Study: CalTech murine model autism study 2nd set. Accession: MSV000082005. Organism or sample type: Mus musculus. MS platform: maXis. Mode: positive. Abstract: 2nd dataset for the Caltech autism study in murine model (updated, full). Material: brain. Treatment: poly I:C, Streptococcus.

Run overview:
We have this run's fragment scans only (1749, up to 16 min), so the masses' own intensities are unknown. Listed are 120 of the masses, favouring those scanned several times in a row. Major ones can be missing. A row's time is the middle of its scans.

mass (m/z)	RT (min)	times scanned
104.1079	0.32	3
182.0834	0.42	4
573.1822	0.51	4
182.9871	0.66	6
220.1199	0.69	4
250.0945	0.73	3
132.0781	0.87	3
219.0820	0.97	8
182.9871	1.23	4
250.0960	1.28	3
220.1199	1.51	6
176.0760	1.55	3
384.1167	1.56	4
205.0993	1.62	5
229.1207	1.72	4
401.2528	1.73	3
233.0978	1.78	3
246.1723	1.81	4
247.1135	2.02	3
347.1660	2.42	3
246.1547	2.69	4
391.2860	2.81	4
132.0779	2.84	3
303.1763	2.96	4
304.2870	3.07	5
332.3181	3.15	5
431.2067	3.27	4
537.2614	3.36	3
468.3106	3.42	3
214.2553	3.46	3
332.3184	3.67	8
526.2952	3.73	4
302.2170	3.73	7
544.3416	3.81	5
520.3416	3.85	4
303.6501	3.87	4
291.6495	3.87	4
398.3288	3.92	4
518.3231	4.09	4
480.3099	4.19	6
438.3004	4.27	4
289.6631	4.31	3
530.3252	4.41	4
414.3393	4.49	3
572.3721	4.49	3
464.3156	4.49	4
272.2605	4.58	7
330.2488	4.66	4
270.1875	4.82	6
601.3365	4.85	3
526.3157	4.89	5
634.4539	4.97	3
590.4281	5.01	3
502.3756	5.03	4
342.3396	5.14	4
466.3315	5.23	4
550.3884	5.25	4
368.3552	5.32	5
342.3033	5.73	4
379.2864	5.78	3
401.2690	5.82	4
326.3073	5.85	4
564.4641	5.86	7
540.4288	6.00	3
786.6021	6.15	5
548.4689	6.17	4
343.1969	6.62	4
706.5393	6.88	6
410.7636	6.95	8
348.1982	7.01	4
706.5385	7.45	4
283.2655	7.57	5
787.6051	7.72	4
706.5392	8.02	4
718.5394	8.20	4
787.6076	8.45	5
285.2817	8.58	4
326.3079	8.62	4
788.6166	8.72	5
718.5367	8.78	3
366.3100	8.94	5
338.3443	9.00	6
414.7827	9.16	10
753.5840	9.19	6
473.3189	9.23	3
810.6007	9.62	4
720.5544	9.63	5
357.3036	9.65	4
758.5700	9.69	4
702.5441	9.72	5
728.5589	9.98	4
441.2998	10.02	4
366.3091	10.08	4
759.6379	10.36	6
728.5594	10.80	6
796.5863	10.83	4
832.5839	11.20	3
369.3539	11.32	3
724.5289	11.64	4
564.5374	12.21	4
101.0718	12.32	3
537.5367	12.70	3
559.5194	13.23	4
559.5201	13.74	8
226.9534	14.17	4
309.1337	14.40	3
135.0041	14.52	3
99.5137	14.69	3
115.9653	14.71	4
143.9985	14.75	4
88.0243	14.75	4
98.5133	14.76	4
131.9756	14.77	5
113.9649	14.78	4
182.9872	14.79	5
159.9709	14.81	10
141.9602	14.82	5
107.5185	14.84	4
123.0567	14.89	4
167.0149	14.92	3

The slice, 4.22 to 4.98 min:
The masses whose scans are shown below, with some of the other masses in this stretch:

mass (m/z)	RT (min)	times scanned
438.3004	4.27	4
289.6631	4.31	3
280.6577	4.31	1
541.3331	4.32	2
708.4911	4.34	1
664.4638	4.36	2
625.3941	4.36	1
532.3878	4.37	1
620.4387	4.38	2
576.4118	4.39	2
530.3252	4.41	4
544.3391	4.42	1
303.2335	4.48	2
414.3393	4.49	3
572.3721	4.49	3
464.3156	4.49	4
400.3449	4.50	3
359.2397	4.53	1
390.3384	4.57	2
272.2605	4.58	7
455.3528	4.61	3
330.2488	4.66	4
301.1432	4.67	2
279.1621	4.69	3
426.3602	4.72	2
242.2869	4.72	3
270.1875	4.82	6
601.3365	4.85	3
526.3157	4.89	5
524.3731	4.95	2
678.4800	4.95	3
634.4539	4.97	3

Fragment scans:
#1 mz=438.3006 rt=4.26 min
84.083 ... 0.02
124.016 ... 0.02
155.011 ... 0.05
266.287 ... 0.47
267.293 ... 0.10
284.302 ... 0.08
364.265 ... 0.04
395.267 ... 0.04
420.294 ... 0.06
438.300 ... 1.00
Likely formula C21H44NO6P ([M+H]+, ion C21H45NO6P+). (p = 0.93).
Peak formulas, by exact mass:
84.083: C5H10N+
124.016: C2H7NO3P+
155.011: C3H8O5P+
266.287: C18H36N+
364.265: C18H39NO4P+ (loss of C3H6O2)
420.294: C21H43NO5P+ (loss of H2O)
438.300: C21H45NO6P+ (precursor)

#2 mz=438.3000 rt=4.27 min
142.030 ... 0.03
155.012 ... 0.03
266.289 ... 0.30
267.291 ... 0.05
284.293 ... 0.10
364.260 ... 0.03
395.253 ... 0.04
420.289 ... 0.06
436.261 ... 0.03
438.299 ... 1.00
Ion formula C21H45NO6P+; adduct and structure open. A better scan would help confirm this.

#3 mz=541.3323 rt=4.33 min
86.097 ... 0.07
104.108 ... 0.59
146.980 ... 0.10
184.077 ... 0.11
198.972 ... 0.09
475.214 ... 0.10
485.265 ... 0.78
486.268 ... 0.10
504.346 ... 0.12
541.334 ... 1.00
Low-mass fragments fit 104.108 C5H14NO+, 86.097 C5H12N+. Often a marker: 104.108 (choline); isomers are possible. Formula: undetermined. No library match.

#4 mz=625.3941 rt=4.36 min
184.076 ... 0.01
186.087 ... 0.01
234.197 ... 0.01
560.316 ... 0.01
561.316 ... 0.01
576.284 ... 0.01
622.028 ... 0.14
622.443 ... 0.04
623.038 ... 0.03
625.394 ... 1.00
Ion formula C32H58NaO10+; adduct and structure open. Another ion of the same compound would help confirm this.

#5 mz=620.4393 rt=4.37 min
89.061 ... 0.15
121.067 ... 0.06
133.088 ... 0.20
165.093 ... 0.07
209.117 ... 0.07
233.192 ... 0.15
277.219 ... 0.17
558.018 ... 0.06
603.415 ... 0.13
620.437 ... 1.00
Ion formula C32H62NO10+; adduct and structure open. (p = 0.99).
Peak formulas, by exact mass:
89.061: C4H9O2+
121.067: C8H9O+
133.088: C6H13O3+
165.093: C10H13O2+
233.192: C16H25O+
277.219: C18H29O2+
603.415: C32H59O10+ (loss of NH3)
620.437: C32H62NO10+ (precursor)

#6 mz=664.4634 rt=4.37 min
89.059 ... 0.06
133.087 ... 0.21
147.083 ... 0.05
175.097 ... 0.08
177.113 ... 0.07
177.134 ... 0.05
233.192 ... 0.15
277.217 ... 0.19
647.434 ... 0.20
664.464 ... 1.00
Tentative composition C34H66NO11+. (p = 0.56).
Peak formulas, by exact mass:
133.087: C6H13O3+
147.083: C10H11O+
175.097: C8H15O4+
177.113: C8H17O4+
233.192: C16H25O+
277.217: C18H29O2+
664.464: C34H66NO11+ (precursor)
Ranked candidates for C34H62O11 [M+NH4]+:
0.22 Oxtoxynol-10, CC(C)(C)CC(C)(C)c1ccc(OCCOCCOCCOCCOCCOCCOCCOCCOCCOCCO)cc1
0.06 CCCCCCCCc1ccc(OCCOCCOCCOCCOCCOCCOCCOCCOCCOCCO)cc1
0.06 CC(C)(C)c1ccc(OCCOCCOCCOCCOCCOCCOCCOCCOCCOCCO)c(C(C)(C)C)c1
0.66 not listed

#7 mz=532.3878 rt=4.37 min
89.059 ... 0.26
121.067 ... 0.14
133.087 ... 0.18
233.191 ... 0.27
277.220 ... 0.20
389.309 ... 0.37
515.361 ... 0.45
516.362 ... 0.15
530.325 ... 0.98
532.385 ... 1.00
Neutral losses: NH3 to 515.361. Low-mass fragments fit 121.067 C8H9O+. Formula: undetermined. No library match.

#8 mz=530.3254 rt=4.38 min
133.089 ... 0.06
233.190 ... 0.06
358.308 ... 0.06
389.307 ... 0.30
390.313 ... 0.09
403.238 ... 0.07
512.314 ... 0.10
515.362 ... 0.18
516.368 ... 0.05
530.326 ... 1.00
[M+H]+ of LPE 22:4, C27H48NO7P (rule-based lipid annotation).
Peak formulas, by exact mass:
133.089: C9H11N+•
389.307: C25H41O3+
512.314: C27H47NO6P+ (loss of H2O)
530.326: C27H49NO7P+ (precursor)

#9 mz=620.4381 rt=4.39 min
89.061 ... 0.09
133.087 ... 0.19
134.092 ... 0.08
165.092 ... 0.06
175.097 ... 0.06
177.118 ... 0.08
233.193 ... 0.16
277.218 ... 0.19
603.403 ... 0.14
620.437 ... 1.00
Tentative composition C32H62NO10+.

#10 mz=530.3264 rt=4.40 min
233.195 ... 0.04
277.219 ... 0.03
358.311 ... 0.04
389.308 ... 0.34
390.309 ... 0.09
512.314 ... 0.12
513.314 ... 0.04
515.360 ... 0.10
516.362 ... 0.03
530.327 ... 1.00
[M+H]+ of LPE 22:4, C27H48NO7P (rule-based lipid annotation). The chain is known only by its carbons and double bonds.
Peak formulas, by exact mass:
277.219: C18H29O2+
389.308: C25H41O3+
512.314: C27H47NO6P+ (loss of H2O)
530.327: C27H49NO7P+ (precursor)

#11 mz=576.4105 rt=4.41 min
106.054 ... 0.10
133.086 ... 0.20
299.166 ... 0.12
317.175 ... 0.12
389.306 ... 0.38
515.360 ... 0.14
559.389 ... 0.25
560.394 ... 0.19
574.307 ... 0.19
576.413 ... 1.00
Tentative composition C30H58NO9+. A better scan would help confirm this.

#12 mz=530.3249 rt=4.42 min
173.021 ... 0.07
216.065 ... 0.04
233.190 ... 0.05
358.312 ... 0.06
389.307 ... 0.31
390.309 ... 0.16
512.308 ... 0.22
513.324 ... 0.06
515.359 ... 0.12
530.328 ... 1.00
LPE 22:4, C27H48NO7P, [M+H]+; lysophosphatidylethanolamine by its class-specific fragments.
Peak formulas, by exact mass:
173.021: C3H10O6P+
216.065: C5H15NO6P+
358.312: C24H40NO+
389.307: C25H41O3+
513.324: C27H48NO6P+•
530.328: C27H49NO7P+ (precursor)

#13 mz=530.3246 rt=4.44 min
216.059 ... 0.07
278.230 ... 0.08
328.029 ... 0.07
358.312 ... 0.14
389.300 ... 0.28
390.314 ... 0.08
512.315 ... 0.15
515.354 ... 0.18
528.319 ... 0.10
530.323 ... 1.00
Neutral losses: H2O to 512.315. Formula: undetermined. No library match.

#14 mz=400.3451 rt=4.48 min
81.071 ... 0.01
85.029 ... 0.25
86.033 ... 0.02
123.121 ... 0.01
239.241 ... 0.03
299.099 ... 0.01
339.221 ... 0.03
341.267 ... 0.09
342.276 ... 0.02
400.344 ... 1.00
Ion formula C23H46NO4+; adduct and structure open. (p = 0.99).
Peak formulas, by exact mass:
81.071: C6H9+
85.029: C4H5O2+
400.344: C23H46NO4+ (precursor)

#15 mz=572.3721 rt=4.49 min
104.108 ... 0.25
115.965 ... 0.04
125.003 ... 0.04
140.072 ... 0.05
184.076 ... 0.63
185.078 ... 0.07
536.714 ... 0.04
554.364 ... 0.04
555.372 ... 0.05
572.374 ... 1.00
LPC 22:4, C30H54NO7P, [M+H]+; lysophosphatidylcholine by its class-specific fragments.
Peak formulas, by exact mass:
104.108: C5H14NO+
140.072: C7H10NO2+
554.364: C30H53NO6P+ (loss of H2O)
572.374: C30H55NO7P+ (precursor)

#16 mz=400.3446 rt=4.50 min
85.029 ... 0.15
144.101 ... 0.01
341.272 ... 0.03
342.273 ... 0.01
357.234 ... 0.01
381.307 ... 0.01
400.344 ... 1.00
Ion formula C23H46NO4+; adduct and structure open. (p = 0.96). Class: Fatty Acyls. A better scan would help confirm this.
Peak formulas, by exact mass:
85.029: C4H5O2+
341.272: C20H37O4+ (loss of C3H9N)
400.344: C23H46NO4+ (precursor)

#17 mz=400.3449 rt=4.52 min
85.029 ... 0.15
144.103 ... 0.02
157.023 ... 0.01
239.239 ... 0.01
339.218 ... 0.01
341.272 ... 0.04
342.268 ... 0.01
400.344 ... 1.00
Lipid: CAR 16:0 (C23H45NO4, [M+H]+). Branching and the place of the chain on the backbone are not determined.
Peak formulas, by exact mass:
85.029: C4H5O2+
144.103: C7H14NO2+
239.239: C16H31O+
341.272: C20H37O4+ (loss of C3H9N)
342.268: C19H36NO4+ (loss of C4H10)
400.344: C23H46NO4+ (precursor)

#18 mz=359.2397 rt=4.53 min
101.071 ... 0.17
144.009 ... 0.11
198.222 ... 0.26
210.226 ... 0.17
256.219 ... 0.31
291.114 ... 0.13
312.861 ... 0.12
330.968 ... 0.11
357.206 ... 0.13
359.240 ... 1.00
Low-mass fragments fit 101.071 C4H9N2O+. Formula: undetermined. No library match.

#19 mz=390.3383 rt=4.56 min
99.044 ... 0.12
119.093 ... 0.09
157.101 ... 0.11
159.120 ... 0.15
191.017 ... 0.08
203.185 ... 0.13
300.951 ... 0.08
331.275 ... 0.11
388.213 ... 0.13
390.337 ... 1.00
Tentative composition C25H44NO2+.

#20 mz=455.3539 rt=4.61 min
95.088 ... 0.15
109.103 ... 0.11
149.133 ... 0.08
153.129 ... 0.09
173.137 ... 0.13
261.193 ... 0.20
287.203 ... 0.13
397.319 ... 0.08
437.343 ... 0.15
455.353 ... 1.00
Ion formula C30H47O3+; adduct and structure open.

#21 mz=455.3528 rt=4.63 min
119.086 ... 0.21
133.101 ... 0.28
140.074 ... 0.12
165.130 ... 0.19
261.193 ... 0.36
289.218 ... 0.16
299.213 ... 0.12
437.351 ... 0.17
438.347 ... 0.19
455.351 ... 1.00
Low-mass fragments fit 165.130 C11H17O+, 119.086 C9H11+. Formula: undetermined. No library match.

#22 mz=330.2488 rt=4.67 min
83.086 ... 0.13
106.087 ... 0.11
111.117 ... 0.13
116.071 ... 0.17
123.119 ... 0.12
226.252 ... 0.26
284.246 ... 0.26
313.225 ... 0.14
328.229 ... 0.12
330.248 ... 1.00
Neutral losses: NH3 to 313.225, CH2O2 to 284.246. Low-mass fragments fit 116.071 C5H10NO2+, 111.117 C8H15+, 106.087 C4H12NO2+, 83.086 C6H11+. Formula: undetermined. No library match.

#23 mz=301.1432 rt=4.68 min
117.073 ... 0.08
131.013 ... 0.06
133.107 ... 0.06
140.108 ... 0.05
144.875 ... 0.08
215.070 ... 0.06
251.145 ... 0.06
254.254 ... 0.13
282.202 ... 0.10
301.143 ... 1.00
Tentative composition C16H22NaO4+. A better scan would help confirm this.

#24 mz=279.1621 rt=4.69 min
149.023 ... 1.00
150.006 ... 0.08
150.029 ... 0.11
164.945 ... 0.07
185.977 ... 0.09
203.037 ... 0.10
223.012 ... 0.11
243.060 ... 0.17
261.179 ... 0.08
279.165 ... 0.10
Ion formula C16H23O4+; adduct and structure open. A better scan would help confirm this.

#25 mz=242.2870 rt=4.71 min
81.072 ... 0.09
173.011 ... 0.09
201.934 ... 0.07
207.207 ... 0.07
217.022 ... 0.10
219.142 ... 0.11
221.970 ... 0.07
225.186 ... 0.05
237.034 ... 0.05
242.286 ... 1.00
Tentative composition C16H36N+. A better scan would help confirm this.

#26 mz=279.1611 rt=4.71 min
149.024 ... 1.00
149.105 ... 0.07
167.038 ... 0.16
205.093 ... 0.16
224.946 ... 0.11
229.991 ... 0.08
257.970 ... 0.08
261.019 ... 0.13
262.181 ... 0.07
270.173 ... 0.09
Likely formula C16H22O4 ([M+H]+, ion C16H23O4+). (p = 0.85). Class: Benzene and substituted derivatives.
Peak formulas, by exact mass:
149.024: C8H5O3+
Ranked candidates for C16H22O4 [M+H]+:
0.13 Dibutyl phthalate, CCCCOC(=O)c1ccccc1C(=O)OCCCC
0.04 Diisobutyl phthalate, CC(C)COC(=O)c1ccccc1C(=O)OCC(C)C
0.03 Octyl hydrogen phthalate, CCCCCCCCOC(=O)c1ccccc1C(=O)O
0.80 not listed

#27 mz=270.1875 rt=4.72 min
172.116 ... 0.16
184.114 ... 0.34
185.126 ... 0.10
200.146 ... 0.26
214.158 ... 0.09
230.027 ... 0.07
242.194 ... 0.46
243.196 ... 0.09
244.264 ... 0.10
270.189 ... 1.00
Tentative composition C18H24NO+. A better scan would help confirm this. (p = 0.65).
Peak formulas, by exact mass:
184.114: C13H14N+ (loss of C5H10O)
200.146: C14H18N+ (loss of C4H6O)
242.194: C17H24N+ (loss of CO)
270.189: C18H24NO+ (precursor)

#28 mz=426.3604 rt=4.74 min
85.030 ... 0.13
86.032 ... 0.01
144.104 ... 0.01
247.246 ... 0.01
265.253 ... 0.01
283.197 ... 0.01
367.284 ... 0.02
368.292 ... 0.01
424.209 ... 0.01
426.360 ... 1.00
Ion formula C25H48NO4+; adduct and structure open. (p = 1.00).
Peak formulas, by exact mass:
85.030: C4H5O2+
144.104: C7H14NO2+
247.246: C18H31+
265.253: C18H33O+
426.360: C25H48NO4+ (precursor)

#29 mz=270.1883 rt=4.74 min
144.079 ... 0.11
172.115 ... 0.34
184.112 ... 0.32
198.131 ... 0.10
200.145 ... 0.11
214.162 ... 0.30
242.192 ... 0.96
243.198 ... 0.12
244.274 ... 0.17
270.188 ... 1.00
Tentative composition C18H24NO+. A better scan would help confirm this. (p = 0.78).
Peak formulas, by exact mass:
198.131: C14H16N+ (loss of C4H8O)
200.145: C14H18N+ (loss of C4H6O)
214.162: C15H20N+ (loss of C3H4O)
242.192: C17H24N+ (loss of CO)
270.188: C18H24NO+ (precursor)

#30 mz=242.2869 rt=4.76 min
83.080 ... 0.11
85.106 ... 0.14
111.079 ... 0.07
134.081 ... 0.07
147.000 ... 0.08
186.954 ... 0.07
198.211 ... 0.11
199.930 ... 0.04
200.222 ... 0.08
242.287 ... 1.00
Tentative composition C16H36N+. A better scan would help confirm this.

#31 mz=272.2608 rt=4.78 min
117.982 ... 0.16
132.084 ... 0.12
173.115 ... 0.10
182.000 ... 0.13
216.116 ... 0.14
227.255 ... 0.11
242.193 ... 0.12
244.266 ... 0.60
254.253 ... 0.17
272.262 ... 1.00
Tentative composition C16H34NO2+.

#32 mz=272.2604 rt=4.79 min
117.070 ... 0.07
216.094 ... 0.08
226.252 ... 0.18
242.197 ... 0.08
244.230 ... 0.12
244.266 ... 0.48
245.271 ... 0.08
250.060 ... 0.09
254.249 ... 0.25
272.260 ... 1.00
Ion formula C16H34NO2+; adduct and structure open.

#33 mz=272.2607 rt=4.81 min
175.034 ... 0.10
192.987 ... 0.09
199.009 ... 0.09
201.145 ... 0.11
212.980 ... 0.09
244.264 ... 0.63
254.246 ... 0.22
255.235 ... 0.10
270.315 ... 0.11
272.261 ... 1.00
Tentative composition C16H34NO2+.

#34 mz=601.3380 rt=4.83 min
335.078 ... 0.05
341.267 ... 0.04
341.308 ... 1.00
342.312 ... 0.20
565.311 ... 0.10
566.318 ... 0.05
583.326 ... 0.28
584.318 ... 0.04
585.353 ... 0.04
Probably LPI 18:0, C27H53O12P, as [M+H]+. A better scan would help confirm this. (p = 0.79).
Peak formulas, by exact mass:
335.078: C9H20O11P+
341.308: C21H41O3+
583.326: C27H52O11P+ (loss of H2O)

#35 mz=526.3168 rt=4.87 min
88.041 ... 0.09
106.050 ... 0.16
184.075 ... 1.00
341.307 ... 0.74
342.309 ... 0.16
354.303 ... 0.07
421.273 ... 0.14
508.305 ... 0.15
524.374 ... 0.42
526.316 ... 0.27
[M+H]+ of LPS 18:0, C24H48NO9P. (p = 0.93).
Peak formulas, by exact mass:
88.041: C3H6NO2+
106.050: C3H8NO3+
184.075: C5H15NO4P+
341.307: C21H41O3+
354.303: C21H40NO3+
421.273: C21H42O6P+
508.305: C24H47NO8P+ (loss of H2O)
526.316: C24H49NO9P+ (precursor)

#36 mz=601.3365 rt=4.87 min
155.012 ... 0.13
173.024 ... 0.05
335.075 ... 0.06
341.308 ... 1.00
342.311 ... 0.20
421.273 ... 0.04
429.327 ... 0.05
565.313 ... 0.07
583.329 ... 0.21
[M+H]+ of LPI 18:0, C27H53O12P. (p = 0.92).
Peak formulas, by exact mass:
155.012: C3H8O5P+
335.075: C9H20O11P+
341.308: C21H41O3+
421.273: C21H42O6P+
429.327: C24H45O6+
583.329: C27H52O11P+ (loss of H2O)

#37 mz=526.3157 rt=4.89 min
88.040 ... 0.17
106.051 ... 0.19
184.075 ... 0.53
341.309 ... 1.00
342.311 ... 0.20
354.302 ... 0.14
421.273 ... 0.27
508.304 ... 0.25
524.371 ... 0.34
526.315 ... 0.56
[M+H]+ of LPS 18:0, C24H48NO9P. (p = 0.95).
Peak formulas, by exact mass:
88.040: C3H6NO2+
106.051: C3H8NO3+
184.075: C5H15NO4P+
341.309: C21H41O3+
354.302: C21H40NO3+
421.273: C21H42O6P+
508.304: C24H47NO8P+ (loss of H2O)
526.315: C24H49NO9P+ (precursor)

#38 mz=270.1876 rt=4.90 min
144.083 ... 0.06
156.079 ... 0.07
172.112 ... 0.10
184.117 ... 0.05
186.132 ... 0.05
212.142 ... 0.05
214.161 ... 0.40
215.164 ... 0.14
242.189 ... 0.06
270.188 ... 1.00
Likely formula C18H23NO ([M+H]+, ion C18H24NO+). A better scan would help confirm this. (p = 0.76).
Peak formulas, by exact mass:
144.083: C10H10N+
172.112: C12H14N+ (loss of C6H10O)
214.161: C15H20N+ (loss of C3H4O)
270.188: C18H24NO+ (precursor)

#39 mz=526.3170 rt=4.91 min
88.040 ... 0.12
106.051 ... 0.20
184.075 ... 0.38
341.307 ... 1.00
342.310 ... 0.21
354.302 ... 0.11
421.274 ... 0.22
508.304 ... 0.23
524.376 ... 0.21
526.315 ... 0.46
[M+H]+ of LPS 18:0, C24H48NO9P. (p = 0.95).
Peak formulas, by exact mass:
88.040: C3H6NO2+
106.051: C3H8NO3+
184.075: C5H15NO4P+
341.307: C21H41O3+
354.302: C21H40NO3+
421.274: C21H42O6P+
508.304: C24H47NO8P+ (loss of H2O)
526.315: C24H49NO9P+ (precursor)

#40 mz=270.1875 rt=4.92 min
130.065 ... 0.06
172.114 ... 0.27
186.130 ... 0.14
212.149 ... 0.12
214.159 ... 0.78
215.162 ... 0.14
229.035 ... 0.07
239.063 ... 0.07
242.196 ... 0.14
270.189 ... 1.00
Tentative composition C18H24NO+. A better scan would help confirm this.

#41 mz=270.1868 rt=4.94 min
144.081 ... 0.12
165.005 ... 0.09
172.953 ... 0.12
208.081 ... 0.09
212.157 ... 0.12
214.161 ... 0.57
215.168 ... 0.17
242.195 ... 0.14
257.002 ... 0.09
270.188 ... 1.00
Likely formula C18H23NO ([M+H]+, ion C18H24NO+).

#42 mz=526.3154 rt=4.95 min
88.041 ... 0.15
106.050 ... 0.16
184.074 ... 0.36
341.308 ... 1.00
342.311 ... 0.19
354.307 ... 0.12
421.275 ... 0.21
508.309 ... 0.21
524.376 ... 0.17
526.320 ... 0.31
[M+H]+ of LPS 18:0, C24H48NO9P. (p = 0.94).
Peak formulas, by exact mass:
88.041: C3H6NO2+
106.050: C3H8NO3+
184.074: C5H15NO4P+
341.308: C21H41O3+
421.275: C21H42O6P+
508.309: C24H47NO8P+ (loss of H2O)
526.320: C24H49NO9P+ (precursor)

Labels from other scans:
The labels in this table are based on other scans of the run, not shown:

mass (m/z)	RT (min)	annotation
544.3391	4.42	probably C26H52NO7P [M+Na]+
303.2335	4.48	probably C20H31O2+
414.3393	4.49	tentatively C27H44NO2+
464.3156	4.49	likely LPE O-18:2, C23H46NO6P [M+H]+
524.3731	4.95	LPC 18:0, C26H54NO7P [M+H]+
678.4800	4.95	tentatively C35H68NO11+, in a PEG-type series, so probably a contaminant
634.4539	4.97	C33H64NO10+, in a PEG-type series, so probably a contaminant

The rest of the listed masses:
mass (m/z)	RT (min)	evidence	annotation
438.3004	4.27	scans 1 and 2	probably C21H44NO6P [M+H]+
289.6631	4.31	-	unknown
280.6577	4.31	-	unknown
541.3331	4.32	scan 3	unknown
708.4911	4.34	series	likely an ethoxylated polymer, one of a series with steps of C2H4O
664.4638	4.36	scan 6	tentatively C34H66NO11+, in a PEG-type series, so probably a contaminant
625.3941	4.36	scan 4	probably C32H58NaO10+
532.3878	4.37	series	likely an ethoxylated polymer, one of a series with steps of C2H4O
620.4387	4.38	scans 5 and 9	C32H62NO10+, in a PEG-type series, so probably a contaminant
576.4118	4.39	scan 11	tentatively C30H58NO9+, in a PEG-type series, so probably a contaminant
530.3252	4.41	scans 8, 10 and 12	LPE 22:4, C27H48NO7P [M+H]+
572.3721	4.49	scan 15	LPC 22:4, C30H54NO7P [M+H]+
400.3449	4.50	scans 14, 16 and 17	CAR 16:0, C23H45NO4 [M+H]+
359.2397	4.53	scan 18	unknown
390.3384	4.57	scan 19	tentatively C25H44NO2+
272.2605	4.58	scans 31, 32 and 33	tentatively C16H34NO2+
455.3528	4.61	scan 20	probably C30H47O3+
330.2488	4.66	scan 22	unknown
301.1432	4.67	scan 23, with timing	probably [M+Na]+ of the molecule that gives 279.1621 (C16H22O4)
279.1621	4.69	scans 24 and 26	probably C16H22O4 [M+H]+
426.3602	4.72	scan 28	C25H48NO4+
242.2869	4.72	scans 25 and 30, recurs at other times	tentatively C16H36N+ (perhaps background, or a peak's tail)
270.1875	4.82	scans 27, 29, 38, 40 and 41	probably C18H23NO [M+H]+
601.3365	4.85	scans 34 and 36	likely LPI 18:0, C27H53O12P [M+H]+
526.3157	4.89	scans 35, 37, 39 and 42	LPS 18:0, C24H48NO9P [M+H]+

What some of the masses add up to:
- At 4.69 min, 2 masses probably come from one molecule, C16H22O4: 279.1621 [M+H]+ and 301.1432 [M+Na]+.